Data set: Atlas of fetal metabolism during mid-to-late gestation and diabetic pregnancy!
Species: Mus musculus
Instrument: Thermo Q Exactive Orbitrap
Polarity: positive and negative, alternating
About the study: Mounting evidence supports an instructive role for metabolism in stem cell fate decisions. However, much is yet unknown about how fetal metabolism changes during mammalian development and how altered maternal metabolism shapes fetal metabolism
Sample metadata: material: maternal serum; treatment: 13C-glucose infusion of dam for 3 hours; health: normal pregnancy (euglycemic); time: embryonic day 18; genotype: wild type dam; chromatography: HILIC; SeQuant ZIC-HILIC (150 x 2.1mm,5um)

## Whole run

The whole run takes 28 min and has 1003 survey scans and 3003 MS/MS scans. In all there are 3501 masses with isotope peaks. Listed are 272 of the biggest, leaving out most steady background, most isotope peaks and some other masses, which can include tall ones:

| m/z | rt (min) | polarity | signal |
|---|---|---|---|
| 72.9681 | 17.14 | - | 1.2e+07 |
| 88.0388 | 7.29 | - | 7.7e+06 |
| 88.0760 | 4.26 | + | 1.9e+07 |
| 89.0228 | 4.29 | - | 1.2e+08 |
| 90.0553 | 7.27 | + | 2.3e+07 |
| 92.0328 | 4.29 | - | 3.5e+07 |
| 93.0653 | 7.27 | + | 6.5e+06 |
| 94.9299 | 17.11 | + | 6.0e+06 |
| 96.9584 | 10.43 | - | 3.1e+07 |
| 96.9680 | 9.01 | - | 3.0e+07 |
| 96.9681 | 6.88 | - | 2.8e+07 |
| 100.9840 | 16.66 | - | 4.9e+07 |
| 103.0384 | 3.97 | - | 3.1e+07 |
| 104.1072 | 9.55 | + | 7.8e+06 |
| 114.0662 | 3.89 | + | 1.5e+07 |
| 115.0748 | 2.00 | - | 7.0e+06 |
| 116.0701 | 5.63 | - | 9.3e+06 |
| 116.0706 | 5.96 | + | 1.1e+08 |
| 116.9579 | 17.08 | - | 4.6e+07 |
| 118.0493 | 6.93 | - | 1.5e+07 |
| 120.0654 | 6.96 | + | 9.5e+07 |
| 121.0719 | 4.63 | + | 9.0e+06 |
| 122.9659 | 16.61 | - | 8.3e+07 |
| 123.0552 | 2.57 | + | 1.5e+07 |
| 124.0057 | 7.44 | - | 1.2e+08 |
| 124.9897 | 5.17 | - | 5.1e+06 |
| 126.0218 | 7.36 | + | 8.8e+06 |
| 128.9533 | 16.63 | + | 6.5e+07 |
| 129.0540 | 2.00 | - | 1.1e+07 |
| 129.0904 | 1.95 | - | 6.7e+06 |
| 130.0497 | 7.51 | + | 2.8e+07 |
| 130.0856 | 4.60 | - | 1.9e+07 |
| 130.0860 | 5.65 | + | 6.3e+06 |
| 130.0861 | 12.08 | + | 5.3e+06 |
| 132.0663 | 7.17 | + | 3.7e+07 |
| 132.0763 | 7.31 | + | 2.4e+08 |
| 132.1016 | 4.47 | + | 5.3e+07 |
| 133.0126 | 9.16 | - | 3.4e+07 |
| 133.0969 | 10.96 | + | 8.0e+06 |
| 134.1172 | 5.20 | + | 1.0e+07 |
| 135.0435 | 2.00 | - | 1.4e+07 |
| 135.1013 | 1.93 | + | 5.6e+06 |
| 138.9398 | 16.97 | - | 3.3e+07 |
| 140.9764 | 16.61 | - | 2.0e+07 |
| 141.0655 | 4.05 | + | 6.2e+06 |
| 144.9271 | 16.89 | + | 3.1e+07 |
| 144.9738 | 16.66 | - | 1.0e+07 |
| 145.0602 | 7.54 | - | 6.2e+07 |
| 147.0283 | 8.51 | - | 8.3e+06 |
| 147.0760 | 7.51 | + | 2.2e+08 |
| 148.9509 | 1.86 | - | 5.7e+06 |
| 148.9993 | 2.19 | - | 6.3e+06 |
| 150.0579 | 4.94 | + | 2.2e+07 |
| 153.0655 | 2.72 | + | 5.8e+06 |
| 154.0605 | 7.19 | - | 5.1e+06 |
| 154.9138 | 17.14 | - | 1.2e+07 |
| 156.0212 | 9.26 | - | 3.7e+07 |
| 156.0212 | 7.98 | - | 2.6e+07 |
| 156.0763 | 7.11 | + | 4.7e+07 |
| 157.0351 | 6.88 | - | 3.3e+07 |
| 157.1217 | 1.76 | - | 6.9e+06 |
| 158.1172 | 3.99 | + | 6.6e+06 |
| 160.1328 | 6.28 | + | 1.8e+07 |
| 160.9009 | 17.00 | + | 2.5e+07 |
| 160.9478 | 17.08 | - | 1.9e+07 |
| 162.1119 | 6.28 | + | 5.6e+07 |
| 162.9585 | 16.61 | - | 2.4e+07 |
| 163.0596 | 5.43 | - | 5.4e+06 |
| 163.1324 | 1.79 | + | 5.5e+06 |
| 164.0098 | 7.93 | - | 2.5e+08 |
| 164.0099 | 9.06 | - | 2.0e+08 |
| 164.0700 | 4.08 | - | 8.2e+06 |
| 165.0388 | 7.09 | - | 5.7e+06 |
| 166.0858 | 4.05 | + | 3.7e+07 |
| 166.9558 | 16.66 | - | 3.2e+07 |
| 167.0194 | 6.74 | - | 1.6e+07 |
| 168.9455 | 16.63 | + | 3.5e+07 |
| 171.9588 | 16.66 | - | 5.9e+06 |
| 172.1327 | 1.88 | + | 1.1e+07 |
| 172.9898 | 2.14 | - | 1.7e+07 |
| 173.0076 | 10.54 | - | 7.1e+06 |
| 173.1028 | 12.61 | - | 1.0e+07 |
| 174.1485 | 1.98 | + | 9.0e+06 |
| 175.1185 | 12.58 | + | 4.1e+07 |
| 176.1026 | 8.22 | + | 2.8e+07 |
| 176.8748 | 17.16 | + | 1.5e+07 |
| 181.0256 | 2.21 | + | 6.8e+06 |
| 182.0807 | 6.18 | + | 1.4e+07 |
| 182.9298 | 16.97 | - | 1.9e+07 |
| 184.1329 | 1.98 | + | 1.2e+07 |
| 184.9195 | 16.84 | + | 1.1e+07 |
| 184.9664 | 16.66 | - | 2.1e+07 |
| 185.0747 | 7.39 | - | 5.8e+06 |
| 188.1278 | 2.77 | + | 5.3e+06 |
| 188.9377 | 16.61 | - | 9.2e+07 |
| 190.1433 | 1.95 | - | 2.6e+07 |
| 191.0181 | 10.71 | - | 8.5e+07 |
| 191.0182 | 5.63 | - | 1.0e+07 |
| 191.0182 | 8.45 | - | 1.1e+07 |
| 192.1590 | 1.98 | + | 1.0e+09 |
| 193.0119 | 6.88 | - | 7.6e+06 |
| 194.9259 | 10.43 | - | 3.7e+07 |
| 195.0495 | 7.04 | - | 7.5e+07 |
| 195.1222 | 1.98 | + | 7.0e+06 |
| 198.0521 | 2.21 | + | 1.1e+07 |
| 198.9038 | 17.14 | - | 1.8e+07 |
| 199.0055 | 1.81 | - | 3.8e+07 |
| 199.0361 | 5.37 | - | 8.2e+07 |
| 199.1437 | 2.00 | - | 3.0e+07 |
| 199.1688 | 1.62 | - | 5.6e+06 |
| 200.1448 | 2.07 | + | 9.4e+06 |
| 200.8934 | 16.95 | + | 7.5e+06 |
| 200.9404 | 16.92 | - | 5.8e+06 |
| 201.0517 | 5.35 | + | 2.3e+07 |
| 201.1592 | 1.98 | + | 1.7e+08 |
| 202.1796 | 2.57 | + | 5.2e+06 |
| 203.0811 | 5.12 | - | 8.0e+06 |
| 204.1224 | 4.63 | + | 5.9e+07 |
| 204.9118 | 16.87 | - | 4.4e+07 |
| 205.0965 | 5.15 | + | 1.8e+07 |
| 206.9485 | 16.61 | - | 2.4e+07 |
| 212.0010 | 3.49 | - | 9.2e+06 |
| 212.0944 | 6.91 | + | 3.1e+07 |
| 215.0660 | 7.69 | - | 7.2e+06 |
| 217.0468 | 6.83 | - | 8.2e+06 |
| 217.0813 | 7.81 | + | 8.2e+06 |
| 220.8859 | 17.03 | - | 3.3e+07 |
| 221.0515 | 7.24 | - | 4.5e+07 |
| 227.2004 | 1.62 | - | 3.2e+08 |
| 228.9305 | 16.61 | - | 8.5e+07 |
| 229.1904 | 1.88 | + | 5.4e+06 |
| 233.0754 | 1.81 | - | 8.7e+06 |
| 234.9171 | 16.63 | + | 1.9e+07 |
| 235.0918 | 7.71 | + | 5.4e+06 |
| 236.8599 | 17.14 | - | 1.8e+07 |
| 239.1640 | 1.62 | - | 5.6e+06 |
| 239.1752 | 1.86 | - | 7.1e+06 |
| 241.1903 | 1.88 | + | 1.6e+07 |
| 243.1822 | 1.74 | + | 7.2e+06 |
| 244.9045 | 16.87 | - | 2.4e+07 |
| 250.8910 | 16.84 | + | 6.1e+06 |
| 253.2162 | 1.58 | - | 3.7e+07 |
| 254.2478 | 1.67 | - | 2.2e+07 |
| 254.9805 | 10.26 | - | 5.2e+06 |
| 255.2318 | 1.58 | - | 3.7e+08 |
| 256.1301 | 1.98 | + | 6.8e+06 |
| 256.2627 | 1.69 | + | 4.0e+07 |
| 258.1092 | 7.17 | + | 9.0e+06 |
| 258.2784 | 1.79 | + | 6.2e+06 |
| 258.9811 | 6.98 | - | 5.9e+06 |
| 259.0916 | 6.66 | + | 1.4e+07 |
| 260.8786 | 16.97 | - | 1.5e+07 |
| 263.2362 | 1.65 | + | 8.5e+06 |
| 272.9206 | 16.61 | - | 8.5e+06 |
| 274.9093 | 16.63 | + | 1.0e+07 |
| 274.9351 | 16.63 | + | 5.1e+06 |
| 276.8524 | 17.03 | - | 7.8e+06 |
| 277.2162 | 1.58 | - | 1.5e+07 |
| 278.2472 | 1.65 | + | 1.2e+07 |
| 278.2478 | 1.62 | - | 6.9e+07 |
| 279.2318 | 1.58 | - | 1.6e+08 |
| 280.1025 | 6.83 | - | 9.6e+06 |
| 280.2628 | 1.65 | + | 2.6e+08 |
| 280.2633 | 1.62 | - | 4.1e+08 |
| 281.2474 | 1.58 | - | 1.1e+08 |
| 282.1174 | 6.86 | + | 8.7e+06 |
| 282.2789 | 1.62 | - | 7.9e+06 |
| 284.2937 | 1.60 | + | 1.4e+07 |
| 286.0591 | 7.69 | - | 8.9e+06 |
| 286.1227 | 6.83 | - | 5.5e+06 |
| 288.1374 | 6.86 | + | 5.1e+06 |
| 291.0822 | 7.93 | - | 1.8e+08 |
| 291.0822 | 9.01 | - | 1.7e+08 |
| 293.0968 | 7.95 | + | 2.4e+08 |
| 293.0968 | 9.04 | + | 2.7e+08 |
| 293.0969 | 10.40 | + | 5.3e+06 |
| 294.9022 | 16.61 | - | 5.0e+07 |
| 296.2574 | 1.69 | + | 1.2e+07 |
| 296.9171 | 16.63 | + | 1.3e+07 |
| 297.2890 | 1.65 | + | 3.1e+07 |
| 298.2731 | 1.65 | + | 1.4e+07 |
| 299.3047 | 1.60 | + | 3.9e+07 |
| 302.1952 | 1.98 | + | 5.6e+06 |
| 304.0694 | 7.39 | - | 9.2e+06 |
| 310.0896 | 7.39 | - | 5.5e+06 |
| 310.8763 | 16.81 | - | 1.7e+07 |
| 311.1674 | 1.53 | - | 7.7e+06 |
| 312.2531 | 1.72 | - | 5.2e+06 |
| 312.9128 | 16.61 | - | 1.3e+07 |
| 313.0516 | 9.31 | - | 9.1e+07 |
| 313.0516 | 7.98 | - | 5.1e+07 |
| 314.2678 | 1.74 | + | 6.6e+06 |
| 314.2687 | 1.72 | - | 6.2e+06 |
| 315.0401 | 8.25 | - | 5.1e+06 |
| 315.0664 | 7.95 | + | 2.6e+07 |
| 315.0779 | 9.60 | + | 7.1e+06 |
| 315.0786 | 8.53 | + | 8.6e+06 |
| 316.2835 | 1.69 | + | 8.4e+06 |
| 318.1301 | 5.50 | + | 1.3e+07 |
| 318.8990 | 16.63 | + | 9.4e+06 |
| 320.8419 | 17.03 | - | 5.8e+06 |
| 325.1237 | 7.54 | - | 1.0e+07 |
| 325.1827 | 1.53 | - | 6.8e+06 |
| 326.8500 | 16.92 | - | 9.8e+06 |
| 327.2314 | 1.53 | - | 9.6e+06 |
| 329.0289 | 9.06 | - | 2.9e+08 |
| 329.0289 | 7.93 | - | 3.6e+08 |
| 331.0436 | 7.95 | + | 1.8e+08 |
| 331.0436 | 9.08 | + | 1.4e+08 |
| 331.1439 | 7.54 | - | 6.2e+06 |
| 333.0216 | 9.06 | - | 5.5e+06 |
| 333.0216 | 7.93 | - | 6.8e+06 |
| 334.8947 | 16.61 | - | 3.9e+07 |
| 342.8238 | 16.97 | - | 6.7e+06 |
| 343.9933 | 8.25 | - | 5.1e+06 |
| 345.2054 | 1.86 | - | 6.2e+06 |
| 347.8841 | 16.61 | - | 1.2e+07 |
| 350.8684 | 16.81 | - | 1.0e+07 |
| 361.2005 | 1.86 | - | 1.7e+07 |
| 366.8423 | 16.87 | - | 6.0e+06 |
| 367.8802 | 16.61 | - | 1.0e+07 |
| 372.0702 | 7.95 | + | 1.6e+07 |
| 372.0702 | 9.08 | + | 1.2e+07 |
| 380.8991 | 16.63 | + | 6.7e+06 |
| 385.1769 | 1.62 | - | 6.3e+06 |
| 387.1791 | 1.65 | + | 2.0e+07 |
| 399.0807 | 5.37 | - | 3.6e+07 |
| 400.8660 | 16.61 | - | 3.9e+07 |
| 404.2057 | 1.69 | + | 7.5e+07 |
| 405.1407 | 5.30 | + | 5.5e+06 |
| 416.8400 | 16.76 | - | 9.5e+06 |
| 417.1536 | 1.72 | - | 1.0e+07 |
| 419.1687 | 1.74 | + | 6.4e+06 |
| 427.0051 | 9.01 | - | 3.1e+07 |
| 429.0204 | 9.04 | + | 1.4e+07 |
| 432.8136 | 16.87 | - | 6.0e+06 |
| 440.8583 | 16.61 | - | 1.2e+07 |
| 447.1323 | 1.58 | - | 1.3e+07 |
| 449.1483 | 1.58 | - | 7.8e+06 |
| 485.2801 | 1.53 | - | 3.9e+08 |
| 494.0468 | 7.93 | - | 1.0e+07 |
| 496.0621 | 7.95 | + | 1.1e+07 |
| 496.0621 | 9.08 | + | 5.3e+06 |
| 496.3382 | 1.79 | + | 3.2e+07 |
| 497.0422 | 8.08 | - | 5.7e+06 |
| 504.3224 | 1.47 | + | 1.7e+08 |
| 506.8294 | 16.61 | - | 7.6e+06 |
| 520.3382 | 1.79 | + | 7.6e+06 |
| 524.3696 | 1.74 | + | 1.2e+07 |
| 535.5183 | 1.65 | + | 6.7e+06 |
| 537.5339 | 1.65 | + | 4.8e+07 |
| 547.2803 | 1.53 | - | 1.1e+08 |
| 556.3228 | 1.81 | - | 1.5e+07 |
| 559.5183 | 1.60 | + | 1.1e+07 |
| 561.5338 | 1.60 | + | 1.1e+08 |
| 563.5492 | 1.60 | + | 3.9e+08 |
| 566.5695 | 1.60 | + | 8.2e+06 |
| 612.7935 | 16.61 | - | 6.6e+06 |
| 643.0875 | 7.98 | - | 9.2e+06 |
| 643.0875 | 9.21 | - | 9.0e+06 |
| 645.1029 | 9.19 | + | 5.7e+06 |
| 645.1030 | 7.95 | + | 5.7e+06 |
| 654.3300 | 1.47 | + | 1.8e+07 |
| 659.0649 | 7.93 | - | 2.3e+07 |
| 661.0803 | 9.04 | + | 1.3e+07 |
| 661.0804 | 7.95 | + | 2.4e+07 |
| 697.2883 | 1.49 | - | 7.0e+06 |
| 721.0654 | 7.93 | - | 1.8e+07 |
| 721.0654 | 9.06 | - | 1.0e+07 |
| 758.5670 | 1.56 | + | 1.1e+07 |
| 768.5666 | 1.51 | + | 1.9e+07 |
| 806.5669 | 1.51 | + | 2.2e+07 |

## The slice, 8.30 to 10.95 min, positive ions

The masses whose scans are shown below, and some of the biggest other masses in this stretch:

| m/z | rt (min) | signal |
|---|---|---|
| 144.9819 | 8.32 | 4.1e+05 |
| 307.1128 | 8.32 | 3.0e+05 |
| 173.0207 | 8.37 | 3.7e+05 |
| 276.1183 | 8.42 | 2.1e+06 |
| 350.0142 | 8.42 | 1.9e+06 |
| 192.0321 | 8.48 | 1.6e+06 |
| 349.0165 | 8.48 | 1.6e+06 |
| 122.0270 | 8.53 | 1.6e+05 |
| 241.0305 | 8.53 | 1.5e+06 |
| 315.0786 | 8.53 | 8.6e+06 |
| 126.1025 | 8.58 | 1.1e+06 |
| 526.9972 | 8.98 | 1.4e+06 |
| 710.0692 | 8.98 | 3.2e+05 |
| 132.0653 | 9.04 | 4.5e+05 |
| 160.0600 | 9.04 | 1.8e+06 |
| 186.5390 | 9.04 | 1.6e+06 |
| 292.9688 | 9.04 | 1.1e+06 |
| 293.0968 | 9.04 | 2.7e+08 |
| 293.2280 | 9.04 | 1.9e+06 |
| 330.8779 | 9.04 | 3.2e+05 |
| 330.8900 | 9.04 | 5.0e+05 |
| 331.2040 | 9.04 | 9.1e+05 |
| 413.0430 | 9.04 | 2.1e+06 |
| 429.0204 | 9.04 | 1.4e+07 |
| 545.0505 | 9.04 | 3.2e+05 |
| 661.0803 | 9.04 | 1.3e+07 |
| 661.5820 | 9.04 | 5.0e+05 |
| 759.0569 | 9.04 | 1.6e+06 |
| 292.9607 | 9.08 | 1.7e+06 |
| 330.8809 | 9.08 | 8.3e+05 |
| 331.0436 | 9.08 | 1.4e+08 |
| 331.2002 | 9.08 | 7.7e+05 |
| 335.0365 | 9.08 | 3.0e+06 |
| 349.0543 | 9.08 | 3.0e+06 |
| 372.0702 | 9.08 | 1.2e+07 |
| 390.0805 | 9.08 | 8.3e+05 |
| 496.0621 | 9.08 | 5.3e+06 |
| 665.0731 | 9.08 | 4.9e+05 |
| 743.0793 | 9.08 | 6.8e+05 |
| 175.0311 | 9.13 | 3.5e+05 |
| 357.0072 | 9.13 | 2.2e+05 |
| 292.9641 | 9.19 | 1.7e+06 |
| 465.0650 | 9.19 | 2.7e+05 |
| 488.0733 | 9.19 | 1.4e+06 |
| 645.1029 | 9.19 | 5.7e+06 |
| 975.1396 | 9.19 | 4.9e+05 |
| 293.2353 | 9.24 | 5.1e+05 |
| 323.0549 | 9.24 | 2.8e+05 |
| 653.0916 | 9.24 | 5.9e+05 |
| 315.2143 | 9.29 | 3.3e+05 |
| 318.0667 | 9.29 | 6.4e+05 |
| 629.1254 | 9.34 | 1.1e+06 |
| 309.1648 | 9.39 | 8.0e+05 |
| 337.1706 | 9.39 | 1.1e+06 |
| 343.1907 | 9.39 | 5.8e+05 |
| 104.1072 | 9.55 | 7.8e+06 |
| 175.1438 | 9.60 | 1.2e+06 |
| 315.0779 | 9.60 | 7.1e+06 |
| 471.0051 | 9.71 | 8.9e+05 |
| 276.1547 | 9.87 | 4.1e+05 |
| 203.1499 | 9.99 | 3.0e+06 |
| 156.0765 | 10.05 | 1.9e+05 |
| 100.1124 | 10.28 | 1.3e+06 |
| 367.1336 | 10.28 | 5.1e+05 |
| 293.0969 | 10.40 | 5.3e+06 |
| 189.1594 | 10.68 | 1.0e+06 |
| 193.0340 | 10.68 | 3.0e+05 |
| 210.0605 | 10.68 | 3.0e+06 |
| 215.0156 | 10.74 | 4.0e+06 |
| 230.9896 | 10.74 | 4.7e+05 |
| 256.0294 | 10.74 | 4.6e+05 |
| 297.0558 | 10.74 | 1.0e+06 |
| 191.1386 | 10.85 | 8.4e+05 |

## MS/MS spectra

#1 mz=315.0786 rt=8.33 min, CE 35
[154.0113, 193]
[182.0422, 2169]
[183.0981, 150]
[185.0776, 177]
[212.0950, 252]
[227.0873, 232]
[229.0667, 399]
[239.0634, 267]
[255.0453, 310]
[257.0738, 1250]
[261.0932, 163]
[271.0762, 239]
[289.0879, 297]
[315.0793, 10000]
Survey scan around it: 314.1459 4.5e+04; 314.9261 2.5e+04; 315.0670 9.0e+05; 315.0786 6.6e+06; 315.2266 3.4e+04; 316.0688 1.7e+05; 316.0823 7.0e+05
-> Tentative: EDTA (C10H16N2O8, [M+Na]+), C(C(=O)O)N(CCN(CC(=O)O)CC(=O)O)CC(=O)O, or a close isomer. Compound class: Organic acids and derivatives / Carboxylic acids and derivatives.
Peaks:
m/z 154.0113 C4H5NNaO4+
m/z 182.0422 C6H9NNaO4+
m/z 239.0634 C8H12N2NaO5+
m/z 257.0738 C8H14N2NaO6+
m/z 315.0793 C10H16N2NaO8+ precursor

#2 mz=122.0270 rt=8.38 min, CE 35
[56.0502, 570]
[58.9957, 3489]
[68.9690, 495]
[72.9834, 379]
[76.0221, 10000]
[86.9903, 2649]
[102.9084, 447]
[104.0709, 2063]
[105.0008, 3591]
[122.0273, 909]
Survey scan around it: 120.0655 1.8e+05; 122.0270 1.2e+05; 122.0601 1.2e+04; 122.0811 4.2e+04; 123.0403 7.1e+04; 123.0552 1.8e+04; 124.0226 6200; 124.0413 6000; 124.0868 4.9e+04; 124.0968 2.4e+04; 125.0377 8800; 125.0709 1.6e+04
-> Ion formula C3H8NO2S+; adduct and structure open. Class: Carboxylic acids and derivatives. May be an in-source fragment.
Peaks:
m/z 56.0502 C3H6N+
m/z 58.9957 C2H3S+
m/z 76.0221 C2H6NS+
m/z 86.9903 C3H3OS+
m/z 105.0008 C3H5O2S+
m/z 122.0273 C3H8NO2S+ precursor

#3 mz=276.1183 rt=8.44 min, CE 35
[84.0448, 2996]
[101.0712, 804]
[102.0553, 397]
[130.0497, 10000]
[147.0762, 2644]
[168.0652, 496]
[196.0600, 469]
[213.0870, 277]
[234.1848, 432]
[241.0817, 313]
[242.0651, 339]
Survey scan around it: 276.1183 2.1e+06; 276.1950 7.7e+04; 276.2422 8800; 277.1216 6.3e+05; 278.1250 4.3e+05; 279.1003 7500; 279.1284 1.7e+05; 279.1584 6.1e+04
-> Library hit: gamma-Glutamylglutamine; C10H17N3O6; [M+H]+; OC(=O)C(N)CCC(=O)NC(CCC(N)=O)C(=O)O. The isomer Glu-Gln (NC(=O)CCC(NC(=O)C(N)CCC(=O)O)C(=O)O) fits about as well. Class: Organic acids and derivatives / Carboxylic acids and derivatives.
Peaks:
m/z 84.0448 C4H6NO+
m/z 101.0712 C4H9N2O+
m/z 102.0553 C4H8NO2+
m/z 130.0497 C5H8NO3+
m/z 147.0762 C5H11N2O3+
m/z 168.0652 C8H10NO3+
m/z 196.0600 C9H10NO4+
m/z 213.0870 C9H13N2O4+
m/z 241.0817 C10H13N2O5+

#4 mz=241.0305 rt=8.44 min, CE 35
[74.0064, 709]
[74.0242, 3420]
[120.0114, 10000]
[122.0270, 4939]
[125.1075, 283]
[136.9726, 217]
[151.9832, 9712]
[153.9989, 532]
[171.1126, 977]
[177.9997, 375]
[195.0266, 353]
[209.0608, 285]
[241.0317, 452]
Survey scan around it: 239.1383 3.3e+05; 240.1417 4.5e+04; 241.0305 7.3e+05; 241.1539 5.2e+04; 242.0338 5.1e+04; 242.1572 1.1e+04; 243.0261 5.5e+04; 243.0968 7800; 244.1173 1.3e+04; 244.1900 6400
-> [M+H]+, C6H12N2O4S2, S(CC(N)C(=O)O)SCC(N)C(=O)O, Cystine [level 2] Stereochemistry is not determined. Belongs to Carboxylic acids and derivatives.
Peaks:
m/z 74.0064 C2H4NS+
m/z 74.0242 C2H4NO2+
m/z 120.0114 C3H6NO2S+
m/z 122.0270 C3H8NO2S+
m/z 136.9726 C3H5O2S2+
m/z 151.9832 C3H6NO2S2+
m/z 153.9989 C3H8NO2S2+
m/z 177.9997 C5H8NO2S2+
m/z 195.0266 C5H11N2O2S2+
m/z 241.0317 C6H13N2O4S2+ precursor

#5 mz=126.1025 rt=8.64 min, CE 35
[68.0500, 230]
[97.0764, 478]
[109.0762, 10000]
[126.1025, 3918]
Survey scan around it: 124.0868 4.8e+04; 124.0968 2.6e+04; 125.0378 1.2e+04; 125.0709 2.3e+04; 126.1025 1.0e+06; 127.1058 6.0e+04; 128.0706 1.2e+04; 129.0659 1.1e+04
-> C6H12N3+; most likely C6H11N3 as [M+H]+. No structure assigned. Class: Organonitrogen compounds.
Peaks:
m/z 97.0764 C5H9N2+
m/z 109.0762 C6H9N2+
m/z 126.1025 C6H12N3+ precursor

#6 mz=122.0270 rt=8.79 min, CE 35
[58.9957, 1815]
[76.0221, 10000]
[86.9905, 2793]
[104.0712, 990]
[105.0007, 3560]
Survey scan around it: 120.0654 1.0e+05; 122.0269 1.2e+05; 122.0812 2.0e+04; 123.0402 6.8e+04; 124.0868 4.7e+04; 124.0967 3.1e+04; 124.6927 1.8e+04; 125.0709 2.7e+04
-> Tentatively Cysteine, NC(CS)C(=O)O (C3H7NO2S, [M+H]+). Class: Carboxylic acids and derivatives.
Peaks:
m/z 58.9957 C2H3S+
m/z 76.0221 C2H6NS+
m/z 86.9905 C3H3OS+
m/z 105.0007 C3H5O2S+
Possible structures for C3H7NO2S [M+H]+ (probability):
Cysteine, NC(CS)C(=O)O: 0.57
other: 0.43

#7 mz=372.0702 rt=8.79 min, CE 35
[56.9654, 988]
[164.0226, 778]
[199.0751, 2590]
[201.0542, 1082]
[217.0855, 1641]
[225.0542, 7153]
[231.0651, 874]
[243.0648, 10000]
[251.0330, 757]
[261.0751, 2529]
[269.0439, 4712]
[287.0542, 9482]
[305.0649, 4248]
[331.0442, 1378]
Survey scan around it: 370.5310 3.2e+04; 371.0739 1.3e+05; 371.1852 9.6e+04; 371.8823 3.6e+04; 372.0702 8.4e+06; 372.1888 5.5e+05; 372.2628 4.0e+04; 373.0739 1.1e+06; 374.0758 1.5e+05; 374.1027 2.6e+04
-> Reads as calcium adduct ion (CaC12H18N3O8+).

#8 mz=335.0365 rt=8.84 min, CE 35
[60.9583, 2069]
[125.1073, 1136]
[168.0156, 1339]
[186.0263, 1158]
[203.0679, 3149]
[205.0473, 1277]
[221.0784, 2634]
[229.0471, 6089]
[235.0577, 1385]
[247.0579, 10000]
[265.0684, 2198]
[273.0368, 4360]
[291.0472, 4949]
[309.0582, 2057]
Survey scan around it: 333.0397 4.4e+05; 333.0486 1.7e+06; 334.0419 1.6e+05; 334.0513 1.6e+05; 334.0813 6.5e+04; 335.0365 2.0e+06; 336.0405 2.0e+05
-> Precursor loses CO2 to 291.0472. Fragments with one fitting formula: 125.1073 C7H13N2+. No confident formula. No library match.

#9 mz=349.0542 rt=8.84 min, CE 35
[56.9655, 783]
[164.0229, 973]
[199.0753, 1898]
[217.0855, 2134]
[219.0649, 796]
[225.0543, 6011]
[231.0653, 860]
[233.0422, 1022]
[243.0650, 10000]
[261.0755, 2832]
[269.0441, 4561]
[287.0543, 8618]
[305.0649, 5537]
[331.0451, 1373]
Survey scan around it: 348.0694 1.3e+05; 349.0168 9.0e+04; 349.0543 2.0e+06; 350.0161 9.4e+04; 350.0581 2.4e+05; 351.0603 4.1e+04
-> [M+H]+ of C10H13N4O8P; a weak lead is Inosine-5'-monophosphate, O=c1nc[nH]c2c1ncn2C1OC(COP(=O)(O)O)C(O)C1O or something close to it. This scan alone may not settle the call.
Peaks:
m/z 164.0229 C3H7N3O3P+
m/z 219.0649 C6H12N4O3P+
m/z 243.0650 C8H12N4O3P+
m/z 261.0755 C8H14N4O4P+
m/z 287.0543 C9H12N4O5P+
m/z 305.0649 C9H14N4O6P+
m/z 331.0451 C10H12N4O7P+
Possible structures for C10H13N4O8P [M+H]+ (probability):
Inosine-5'-monophosphate, O=c1nc[nH]c2c1ncn2C1OC(COP(=O)(O)O)C(O)C1O: 0.36
other: 0.64

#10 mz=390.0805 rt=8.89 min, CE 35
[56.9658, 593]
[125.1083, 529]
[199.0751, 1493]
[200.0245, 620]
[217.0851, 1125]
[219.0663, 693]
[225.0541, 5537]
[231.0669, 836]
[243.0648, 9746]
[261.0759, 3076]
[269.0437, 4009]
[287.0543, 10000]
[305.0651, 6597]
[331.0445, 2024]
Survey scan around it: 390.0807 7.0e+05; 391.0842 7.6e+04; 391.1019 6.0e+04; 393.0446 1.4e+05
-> Ion formula probably C12H17N5O8P+. This ion alone may not settle the call.
Peaks:
m/z 125.1083 C7H13N2+
m/z 243.0648 C8H12N4O3P+
m/z 287.0543 C9H12N4O5P+
m/z 305.0651 C9H14N4O6P+
m/z 331.0445 C10H12N4O7P+

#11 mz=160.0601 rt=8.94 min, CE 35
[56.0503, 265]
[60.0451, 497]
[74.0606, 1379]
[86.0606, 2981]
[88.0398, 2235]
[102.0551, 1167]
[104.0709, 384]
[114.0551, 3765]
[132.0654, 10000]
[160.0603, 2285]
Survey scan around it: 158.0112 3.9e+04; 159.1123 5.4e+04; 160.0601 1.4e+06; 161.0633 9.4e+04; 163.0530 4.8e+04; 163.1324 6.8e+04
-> Ion formula C6H10NO4+; adduct and structure open. Class: Carboxylic acids and derivatives.
Peaks:
m/z 60.0451 C2H6NO+
m/z 74.0606 C3H8NO+
m/z 86.0606 C4H8NO+
m/z 88.0398 C3H6NO2+
m/z 102.0551 C4H8NO2+
m/z 114.0551 C5H8NO2+
m/z 132.0654 C5H10NO3+
m/z 160.0603 C6H10NO4+ precursor

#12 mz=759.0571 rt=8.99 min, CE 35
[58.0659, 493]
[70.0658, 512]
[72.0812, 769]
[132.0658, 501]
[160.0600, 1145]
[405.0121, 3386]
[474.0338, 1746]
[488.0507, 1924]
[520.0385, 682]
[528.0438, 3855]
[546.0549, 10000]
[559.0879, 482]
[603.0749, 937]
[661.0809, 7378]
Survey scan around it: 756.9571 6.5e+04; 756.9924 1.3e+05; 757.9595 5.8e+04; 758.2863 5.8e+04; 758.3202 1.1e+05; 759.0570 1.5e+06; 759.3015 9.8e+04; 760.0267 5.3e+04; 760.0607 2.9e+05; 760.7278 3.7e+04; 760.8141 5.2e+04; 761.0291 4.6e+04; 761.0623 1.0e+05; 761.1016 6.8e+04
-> Precursor loses H3PO4 to 661.0809. Fragments with one fitting formula: 132.0658 C5H10NO3+, 72.0812 C4H10N+, 70.0658 C4H8N+. No confident formula. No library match.

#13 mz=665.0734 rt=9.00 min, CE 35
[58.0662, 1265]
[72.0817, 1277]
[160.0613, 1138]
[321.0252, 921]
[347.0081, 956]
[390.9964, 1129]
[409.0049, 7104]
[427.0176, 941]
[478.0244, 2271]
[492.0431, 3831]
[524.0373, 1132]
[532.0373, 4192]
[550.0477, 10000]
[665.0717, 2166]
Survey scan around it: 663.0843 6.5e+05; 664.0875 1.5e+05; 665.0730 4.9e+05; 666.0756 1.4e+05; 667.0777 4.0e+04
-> Fragments with one fitting formula: 72.0817 C4H10N+, 58.0662 C3H8N+. No confident formula. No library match.

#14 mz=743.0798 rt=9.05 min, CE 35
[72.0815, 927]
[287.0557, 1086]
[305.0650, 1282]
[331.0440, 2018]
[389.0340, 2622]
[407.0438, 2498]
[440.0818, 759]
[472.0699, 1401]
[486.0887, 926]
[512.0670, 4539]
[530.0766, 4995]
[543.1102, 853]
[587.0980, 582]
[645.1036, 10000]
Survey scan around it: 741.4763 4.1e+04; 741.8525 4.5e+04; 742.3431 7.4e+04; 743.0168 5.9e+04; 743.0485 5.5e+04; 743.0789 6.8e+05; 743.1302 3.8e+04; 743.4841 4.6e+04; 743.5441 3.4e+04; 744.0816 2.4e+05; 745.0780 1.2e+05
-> Precursor loses H3PO4 to 645.1036. Fragments with one fitting formula: 72.0815 C4H10N+. No confident formula. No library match.

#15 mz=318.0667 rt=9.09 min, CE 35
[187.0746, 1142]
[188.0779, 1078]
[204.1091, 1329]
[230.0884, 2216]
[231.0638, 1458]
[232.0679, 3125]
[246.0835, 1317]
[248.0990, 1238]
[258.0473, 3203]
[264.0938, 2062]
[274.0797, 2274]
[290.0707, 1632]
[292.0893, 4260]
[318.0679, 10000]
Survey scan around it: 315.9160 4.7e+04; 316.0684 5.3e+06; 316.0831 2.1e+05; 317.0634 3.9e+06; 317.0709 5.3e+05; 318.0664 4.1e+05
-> Precursor loses CO2 to 274.0797, C2H4O2 to 258.0473, C3H2O3 to 232.0679. No confident formula. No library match.

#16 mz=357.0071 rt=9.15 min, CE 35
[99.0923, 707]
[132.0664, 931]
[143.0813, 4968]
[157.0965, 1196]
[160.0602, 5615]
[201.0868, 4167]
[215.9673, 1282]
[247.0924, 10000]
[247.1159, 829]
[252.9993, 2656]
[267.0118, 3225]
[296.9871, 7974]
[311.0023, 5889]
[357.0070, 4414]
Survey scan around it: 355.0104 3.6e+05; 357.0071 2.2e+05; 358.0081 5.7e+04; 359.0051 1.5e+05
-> Precursor loses CH2O2 to 311.0023, C2H4O2 to 296.9871. Fragments with one fitting formula: 99.0923 C5H11N2+. No confident formula. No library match.

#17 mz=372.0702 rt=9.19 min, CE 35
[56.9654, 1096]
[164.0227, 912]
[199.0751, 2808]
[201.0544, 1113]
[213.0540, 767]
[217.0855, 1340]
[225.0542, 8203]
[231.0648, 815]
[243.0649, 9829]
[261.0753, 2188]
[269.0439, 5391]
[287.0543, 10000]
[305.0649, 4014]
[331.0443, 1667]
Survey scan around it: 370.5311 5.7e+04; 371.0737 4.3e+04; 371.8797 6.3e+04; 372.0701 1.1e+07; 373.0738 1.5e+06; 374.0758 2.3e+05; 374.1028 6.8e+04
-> Reads as calcium adduct ion (CaC12H18N3O8+).

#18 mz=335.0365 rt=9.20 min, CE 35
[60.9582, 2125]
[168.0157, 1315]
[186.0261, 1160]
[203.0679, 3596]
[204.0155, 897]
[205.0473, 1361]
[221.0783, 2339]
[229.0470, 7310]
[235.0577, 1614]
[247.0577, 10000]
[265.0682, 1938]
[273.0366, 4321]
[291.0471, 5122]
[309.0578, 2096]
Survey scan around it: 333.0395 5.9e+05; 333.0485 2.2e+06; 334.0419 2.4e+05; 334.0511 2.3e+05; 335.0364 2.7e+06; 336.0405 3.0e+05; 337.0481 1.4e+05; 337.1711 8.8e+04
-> Precursor loses CO2 to 291.0471. No confident formula. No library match.

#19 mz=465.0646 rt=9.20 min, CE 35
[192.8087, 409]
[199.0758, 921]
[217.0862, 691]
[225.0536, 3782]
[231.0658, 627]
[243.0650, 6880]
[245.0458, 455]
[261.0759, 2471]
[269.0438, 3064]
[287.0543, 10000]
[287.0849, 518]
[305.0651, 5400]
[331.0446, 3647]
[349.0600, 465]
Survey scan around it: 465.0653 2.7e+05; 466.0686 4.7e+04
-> Ranked ion formulas (unconfirmed): C20H17O13+ 0.79. If C20H17O13+: assigned ions: 331.0446 C16H11O8+, 305.0651 C15H13O7+, 287.0543 C15H11O6+, 269.0438 C15H9O5+, 261.0759 C14H13O5+, 245.0458 C13H9O5+, 243.0650 C14H11O4+, 231.0658 C13H11O4+, 225.0536 C14H9O3+, 217.0862 C13H13O3+, 199.0758 C13H11O2+. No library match.

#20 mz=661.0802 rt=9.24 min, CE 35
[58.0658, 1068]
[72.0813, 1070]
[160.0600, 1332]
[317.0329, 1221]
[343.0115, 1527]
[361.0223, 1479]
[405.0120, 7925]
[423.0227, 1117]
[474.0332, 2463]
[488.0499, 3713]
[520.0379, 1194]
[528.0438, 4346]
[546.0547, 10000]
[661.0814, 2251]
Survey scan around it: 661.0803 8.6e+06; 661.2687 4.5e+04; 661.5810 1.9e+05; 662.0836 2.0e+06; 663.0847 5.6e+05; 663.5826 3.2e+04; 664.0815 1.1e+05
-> Fragments with one fitting formula: 72.0813 C4H10N+, 58.0658 C3H8N+. No confident formula. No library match.

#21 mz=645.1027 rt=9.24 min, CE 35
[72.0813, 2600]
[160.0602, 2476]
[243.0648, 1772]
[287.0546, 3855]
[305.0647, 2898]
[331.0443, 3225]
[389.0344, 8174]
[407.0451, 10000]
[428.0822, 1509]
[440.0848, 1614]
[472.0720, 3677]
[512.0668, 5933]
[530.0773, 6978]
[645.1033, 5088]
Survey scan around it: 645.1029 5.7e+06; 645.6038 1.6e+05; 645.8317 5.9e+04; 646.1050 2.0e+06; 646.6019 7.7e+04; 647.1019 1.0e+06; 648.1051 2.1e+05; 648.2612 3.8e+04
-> Fragments with one fitting formula: 72.0813 C4H10N+. No confident formula. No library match.

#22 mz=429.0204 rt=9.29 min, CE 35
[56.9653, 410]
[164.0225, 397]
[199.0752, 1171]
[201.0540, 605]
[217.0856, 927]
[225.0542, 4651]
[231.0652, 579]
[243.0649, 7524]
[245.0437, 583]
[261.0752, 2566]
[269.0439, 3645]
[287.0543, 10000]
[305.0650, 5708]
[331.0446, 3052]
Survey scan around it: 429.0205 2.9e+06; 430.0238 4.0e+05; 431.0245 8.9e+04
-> Precursor loses H3PO4 to 331.0446. Ranked ion formulas (unconfirmed): C16H14O12P+ 0.50; C10H15N4O11P2+ 0.27; C18H14KO10+ 0.18. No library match.

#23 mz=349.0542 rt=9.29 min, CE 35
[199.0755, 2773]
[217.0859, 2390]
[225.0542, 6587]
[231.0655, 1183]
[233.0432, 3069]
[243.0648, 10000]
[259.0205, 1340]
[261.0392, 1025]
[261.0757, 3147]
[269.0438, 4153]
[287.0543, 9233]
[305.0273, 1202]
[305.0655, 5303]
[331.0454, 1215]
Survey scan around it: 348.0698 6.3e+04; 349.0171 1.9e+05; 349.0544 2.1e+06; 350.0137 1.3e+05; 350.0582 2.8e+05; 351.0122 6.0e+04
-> Precursor loses H2O to 331.0454, CO2 to 305.0655. Ranked ion formulas (unconfirmed): C16H13O9+ 0.84; C10H14N4O8P+ 0.13. If C16H13O9+: assigned product ions: 331.0454 C16H11O8+, 305.0655 C15H13O7+, 305.0273 C14H9O8+, 287.0543 C15H11O6+, 269.0438 C15H9O5+, 261.0757 C14H13O5+, 261.0392 C13H9O6+, 243.0648 C14H11O4+, 233.0432 C12H9O5+, 231.0655 C13H11O4+, 225.0542 C14H9O3+, 217.0859 C13H13O3+, 199.0755 C13H11O2+. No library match.

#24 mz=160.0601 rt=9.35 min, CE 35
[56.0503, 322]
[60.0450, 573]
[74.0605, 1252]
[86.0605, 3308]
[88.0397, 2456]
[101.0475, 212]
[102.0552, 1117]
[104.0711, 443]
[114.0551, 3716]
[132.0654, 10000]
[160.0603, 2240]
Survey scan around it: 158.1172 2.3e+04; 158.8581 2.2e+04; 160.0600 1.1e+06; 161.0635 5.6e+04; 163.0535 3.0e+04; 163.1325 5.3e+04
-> Ion formula C6H10NO4+; adduct and structure open. Class: Carboxylic acids and derivatives.
Peaks:
m/z 60.0450 C2H6NO+
m/z 74.0605 C3H8NO+
m/z 86.0605 C4H8NO+
m/z 88.0397 C3H6NO2+
m/z 102.0552 C4H8NO2+
m/z 104.0711 C4H10NO2+
m/z 114.0551 C5H8NO2+
m/z 132.0654 C5H10NO3+
m/z 160.0603 C6H10NO4+ precursor

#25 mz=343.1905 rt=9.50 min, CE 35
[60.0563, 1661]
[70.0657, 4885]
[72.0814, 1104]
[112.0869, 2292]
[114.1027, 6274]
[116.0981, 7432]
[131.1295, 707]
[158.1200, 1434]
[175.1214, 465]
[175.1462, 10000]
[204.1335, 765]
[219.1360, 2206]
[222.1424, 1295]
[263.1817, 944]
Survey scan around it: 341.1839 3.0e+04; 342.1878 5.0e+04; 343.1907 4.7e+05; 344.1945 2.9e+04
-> Fragments with one fitting formula: 131.1295 C5H15N4+, 72.0814 C4H10N+, 70.0657 C4H8N+. Commonly read as 70.0657 (proline immonium), though other structures fit. No confident formula. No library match.

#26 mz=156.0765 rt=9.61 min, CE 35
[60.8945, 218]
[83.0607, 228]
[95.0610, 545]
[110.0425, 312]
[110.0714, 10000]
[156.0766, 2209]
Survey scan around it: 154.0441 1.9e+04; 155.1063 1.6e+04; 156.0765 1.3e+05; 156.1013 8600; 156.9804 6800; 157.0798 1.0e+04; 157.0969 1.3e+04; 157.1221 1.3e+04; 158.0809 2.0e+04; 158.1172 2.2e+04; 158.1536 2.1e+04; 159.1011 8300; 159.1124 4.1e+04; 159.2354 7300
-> Likely histidine, NC(Cc1c[nH]cn1)C(=O)O (C6H9N3O2, [M+H]+). Class: Carboxylic acids and derivatives.
Peaks:
m/z 95.0610 C5H7N2+
m/z 110.0714 C5H8N3+ histidine immonium
m/z 156.0766 C6H10N3O2+ precursor
Possible structures for C6H9N3O2 [M+H]+ (probability):
histidine, NC(Cc1c[nH]cn1)C(=O)O: 0.90
other: 0.10

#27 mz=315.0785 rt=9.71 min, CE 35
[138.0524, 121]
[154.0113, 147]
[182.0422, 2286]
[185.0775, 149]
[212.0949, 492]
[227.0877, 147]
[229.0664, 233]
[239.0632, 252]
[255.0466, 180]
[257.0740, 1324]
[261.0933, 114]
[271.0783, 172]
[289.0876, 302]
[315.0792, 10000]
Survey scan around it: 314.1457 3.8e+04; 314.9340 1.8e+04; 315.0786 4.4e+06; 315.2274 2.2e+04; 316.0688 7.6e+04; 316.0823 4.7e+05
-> [M+Na]+ of C10H16N2O8. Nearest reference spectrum EDTA, O=C(O)CN(CCN(CC(=O)O)CC(=O)O)CC(=O)O; the fit is partial, so an isomer is as likely. Compound class: Organic acids and derivatives > Carboxylic acids and derivatives.
Peaks:
m/z 138.0524 C5H9NNaO2+
m/z 154.0113 C4H5NNaO4+
m/z 182.0422 C6H9NNaO4+
m/z 239.0632 C8H12N2NaO5+
m/z 257.0740 C8H14N2NaO6+
m/z 315.0792 C10H16N2NaO8+ precursor

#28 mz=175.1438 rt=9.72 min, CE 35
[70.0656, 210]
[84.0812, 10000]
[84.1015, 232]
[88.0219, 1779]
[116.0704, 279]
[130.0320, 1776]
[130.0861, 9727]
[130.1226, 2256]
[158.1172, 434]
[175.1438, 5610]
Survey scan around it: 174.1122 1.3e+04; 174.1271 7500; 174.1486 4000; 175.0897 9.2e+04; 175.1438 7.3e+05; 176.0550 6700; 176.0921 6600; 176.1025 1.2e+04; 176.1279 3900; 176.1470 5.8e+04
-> C8H19N2O2+; most likely C8H18N2O2 as [M+H]+. No structure assigned. Class: Carboxylic acids and derivatives.
Peaks:
m/z 84.0812 C5H10N+
m/z 130.0861 C6H12NO2+
m/z 130.1226 C7H16NO+
m/z 158.1172 C8H16NO2+
m/z 175.1438 C8H19N2O2+ precursor
Possible structures for C8H18N2O2 [M+H]+ (probability):
N6,N6-Dimethyllysine, CN(C)CCCCC(N)C(=O)O: 0.38
2-amino-6-(ethylamino)hexanoic acid, CCNCCCCC(N)C(=O)O: 0.05
other: 0.57

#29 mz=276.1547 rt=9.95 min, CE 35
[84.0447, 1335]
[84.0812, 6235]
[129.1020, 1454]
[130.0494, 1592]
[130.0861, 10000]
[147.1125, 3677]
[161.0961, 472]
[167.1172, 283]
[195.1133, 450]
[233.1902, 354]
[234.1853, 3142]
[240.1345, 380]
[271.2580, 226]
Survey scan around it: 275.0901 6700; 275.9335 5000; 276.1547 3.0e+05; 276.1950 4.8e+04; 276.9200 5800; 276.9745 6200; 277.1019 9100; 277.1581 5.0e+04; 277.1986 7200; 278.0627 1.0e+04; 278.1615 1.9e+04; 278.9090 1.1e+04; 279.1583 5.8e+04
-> Level 3: C11H21N3O5 | [M+H]+ | NC(CCCCNC(=O)CCC(N)C(=O)O)C(=O)O or isomer. (Organic acids and derivatives > Carboxylic acids and derivatives).
Peaks:
m/z 84.0447 C4H6NO+
m/z 84.0812 C5H10N+
m/z 129.1020 C6H13N2O+
m/z 130.0494 C5H8NO3+
m/z 130.0861 C6H12NO2+
m/z 147.1125 C6H15N2O2+
m/z 167.1172 C9H15N2O+
m/z 195.1133 C10H15N2O2+

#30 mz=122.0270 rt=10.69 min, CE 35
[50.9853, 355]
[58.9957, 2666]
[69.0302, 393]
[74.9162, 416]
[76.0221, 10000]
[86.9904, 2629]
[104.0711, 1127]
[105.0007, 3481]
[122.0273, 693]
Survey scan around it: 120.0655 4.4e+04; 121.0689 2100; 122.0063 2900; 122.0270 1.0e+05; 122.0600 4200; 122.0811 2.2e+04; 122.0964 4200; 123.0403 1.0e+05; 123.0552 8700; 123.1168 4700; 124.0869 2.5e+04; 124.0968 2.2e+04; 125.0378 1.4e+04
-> Tentatively Cysteine, NC(CS)C(=O)O (C3H7NO2S, [M+H]+). Class: Carboxylic acids and derivatives.
Peaks:
m/z 58.9957 C2H3S+
m/z 76.0221 C2H6NS+
m/z 86.9904 C3H3OS+
m/z 105.0007 C3H5O2S+
m/z 122.0273 C3H8NO2S+ precursor
Possible structures for C3H7NO2S [M+H]+ (probability):
Cysteine, NC(CS)C(=O)O: 0.57
other: 0.43

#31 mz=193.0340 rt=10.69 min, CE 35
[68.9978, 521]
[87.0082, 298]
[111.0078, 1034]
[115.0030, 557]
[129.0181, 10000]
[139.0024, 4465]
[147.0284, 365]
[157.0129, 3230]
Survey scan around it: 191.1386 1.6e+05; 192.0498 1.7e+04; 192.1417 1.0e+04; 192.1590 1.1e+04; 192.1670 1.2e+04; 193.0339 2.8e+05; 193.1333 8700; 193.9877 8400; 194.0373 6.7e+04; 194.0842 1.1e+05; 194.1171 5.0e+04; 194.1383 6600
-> Putatively Citric acid (C6H8O7, [M+H]+): C(C(=O)O)C(O)(CC(=O)O)C(=O)O. Belongs to Organic acids and derivatives / Carboxylic acids and derivatives.
Peaks:
m/z 68.9978 C3HO2+
m/z 87.0082 C3H3O3+
m/z 111.0078 C5H3O3+
m/z 115.0030 C4H3O4+
m/z 129.0181 C5H5O4+
m/z 147.0284 C5H7O5+
m/z 157.0129 C6H5O5+

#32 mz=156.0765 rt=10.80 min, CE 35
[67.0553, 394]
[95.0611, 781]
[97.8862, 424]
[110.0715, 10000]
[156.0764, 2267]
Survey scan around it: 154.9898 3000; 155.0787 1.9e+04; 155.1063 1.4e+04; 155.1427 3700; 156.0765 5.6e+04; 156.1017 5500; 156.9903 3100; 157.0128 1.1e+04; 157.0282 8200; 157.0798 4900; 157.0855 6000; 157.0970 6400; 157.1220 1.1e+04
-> C6H10N3O2+; most likely C6H9N3O2 as [M+H]+. No structure assigned.
Peaks:
m/z 95.0611 C5H7N2+
m/z 110.0715 C5H8N3+
m/z 156.0764 C6H10N3O2+ precursor
Possible structures for C6H9N3O2 [M+H]+ (probability):
histidine, NC(Cc1c[nH]cn1)C(=O)O: 0.38
3-(1-Pyrazolyl)-alanine, NC(Cn1cccn1)C(=O)O: 0.05
Cc1ncc(N)n1CC(=O)O (in silico): 0.05
other: 0.52

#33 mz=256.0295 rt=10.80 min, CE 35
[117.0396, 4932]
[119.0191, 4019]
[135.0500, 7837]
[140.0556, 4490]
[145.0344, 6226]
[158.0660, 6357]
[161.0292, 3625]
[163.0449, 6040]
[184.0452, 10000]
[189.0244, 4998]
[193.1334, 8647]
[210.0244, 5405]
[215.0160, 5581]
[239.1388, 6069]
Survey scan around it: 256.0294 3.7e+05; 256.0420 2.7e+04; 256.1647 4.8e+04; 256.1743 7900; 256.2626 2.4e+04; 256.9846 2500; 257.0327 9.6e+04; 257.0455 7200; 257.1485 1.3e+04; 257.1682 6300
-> Precursor loses CH2O2 to 210.0244. No confident formula. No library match.

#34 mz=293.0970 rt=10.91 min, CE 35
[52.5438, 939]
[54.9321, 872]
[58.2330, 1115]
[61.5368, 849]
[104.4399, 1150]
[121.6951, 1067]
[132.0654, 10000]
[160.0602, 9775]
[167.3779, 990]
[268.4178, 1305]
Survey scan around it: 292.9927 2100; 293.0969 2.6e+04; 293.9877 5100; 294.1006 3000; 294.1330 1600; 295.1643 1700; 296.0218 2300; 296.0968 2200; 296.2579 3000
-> Tentatively EDTA, O=C(O)CN(CCN(CC(=O)O)CC(=O)O)CC(=O)O (C10H16N2O8, [M+H]+). Class: Carboxylic acids and derivatives.
Peaks:
m/z 132.0654 C5H10NO3+
m/z 160.0602 C6H10NO4+
Possible structures for C10H16N2O8 [M+H]+ (probability):
EDTA, O=C(O)CN(CCN(CC(=O)O)CC(=O)O)CC(=O)O: 0.68
EDDS, O=C(O)CC(NCCNC(CC(=O)O)C(=O)O)C(=O)O: 0.09
other: 0.23

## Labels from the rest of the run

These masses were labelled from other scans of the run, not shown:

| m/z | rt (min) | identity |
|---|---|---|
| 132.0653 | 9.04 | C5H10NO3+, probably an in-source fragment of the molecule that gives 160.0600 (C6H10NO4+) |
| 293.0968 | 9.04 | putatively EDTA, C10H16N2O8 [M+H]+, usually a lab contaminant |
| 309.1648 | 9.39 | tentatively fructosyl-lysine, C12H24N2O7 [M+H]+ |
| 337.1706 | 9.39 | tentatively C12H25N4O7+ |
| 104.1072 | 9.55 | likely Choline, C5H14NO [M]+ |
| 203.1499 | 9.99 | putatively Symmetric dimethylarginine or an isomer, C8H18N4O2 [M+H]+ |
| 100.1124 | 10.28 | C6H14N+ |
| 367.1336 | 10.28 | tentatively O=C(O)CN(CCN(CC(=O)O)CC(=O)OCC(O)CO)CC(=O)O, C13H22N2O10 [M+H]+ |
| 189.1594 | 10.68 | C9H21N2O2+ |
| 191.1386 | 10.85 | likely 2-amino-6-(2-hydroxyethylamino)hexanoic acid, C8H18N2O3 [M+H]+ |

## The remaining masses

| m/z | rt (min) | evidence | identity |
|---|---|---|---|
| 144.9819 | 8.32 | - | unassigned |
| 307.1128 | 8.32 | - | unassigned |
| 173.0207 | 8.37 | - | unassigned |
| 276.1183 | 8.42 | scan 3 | putatively gamma-Glutamylglutamine or an isomer, C10H17N3O6 [M+H]+ |
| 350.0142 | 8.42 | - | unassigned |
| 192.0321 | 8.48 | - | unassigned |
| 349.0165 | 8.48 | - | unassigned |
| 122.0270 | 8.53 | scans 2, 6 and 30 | tentatively Cysteine, C3H7NO2S [M+H]+ |
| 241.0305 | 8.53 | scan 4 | putatively Cystine, C6H12N2O4S2 [M+H]+ |
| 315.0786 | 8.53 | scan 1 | tentatively EDTA or an isomer, C10H16N2O8 [M+Na]+, usually a lab contaminant |
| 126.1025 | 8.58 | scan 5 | probably C6H11N3 [M+H]+ |
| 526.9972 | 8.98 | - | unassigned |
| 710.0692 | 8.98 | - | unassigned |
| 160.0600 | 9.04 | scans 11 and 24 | C6H10NO4+ |
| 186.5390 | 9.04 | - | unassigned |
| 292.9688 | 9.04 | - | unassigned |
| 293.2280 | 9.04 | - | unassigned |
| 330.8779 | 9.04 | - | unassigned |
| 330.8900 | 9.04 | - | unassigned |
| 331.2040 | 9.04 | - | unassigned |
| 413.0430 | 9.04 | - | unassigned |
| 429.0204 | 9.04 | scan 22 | unassigned |
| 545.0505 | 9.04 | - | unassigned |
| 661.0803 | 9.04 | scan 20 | unassigned |
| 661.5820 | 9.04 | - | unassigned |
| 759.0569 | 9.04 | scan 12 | unassigned |
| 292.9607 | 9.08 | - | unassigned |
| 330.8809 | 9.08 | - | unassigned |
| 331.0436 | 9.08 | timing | probably [M+H-H2O]+ of the molecule that gives 349.0543 (tentatively Inosine-5'-monophosphate or an isomer) |
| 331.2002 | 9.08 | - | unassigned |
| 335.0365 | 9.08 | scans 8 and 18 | unassigned |
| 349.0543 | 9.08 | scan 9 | tentatively Inosine-5'-monophosphate or an isomer, C10H13N4O8P [M+H]+ |
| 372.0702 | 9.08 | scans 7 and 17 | probably a calcium adduct ion |
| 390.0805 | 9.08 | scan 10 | tentatively C12H17N5O8P+ |
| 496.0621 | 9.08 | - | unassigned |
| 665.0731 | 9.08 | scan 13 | unassigned |
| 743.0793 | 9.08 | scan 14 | unassigned |
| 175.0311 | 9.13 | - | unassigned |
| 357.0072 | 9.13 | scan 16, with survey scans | probably an isotope peak of 355.0102 |
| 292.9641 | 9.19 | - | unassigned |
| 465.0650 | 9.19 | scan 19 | unassigned |
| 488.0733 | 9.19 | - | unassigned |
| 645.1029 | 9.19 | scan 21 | unassigned |
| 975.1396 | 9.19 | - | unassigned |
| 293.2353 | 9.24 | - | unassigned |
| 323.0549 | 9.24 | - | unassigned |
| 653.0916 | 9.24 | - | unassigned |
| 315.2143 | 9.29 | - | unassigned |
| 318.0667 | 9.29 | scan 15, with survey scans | probably an isotope peak of 315.0664 |
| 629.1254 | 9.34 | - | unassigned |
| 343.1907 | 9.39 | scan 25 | unassigned |
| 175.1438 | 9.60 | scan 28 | probably C8H18N2O2 [M+H]+ |
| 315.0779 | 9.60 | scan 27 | tentatively EDTA or an isomer, C10H16N2O8 [M+Na]+, usually a lab contaminant |
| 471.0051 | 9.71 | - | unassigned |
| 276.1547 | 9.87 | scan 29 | tentatively NC(CCCCNC(=O)CCC(N)C(=O)O)C(=O)O or an isomer, C11H21N3O5 [M+H]+ |
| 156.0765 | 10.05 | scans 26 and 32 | likely histidine, C6H9N3O2 [M+H]+ |
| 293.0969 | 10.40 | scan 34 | tentatively EDTA, C10H16N2O8 [M+H]+, usually a lab contaminant |
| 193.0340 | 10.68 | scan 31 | putatively Citric acid, C6H8O7 [M+H]+ |
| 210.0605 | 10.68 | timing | probably [M+NH4]+ of the molecule that gives 193.0340 (putatively Citric acid) |
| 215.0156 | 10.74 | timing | probably [M+Na]+ of the molecule that gives 193.0340 (putatively Citric acid) |
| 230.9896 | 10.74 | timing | probably [M+K]+ of the molecule that gives 193.0340 (putatively Citric acid) |
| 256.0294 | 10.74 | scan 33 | unassigned |
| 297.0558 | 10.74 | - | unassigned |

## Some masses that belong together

- At 9.08 min, 2 masses probably come from one molecule, tentatively Inosine-5'-monophosphate or an isomer (C10H13N4O8P): 349.0543 [M+H]+ and 331.0436 [M+H-H2O]+.
- At 10.68 min, 4 masses probably come from one molecule, putatively Citric acid (C6H8O7): 193.0340 [M+H]+, 215.0156 [M+Na]+, 210.0605 [M+NH4]+ and 230.9896 [M+K]+.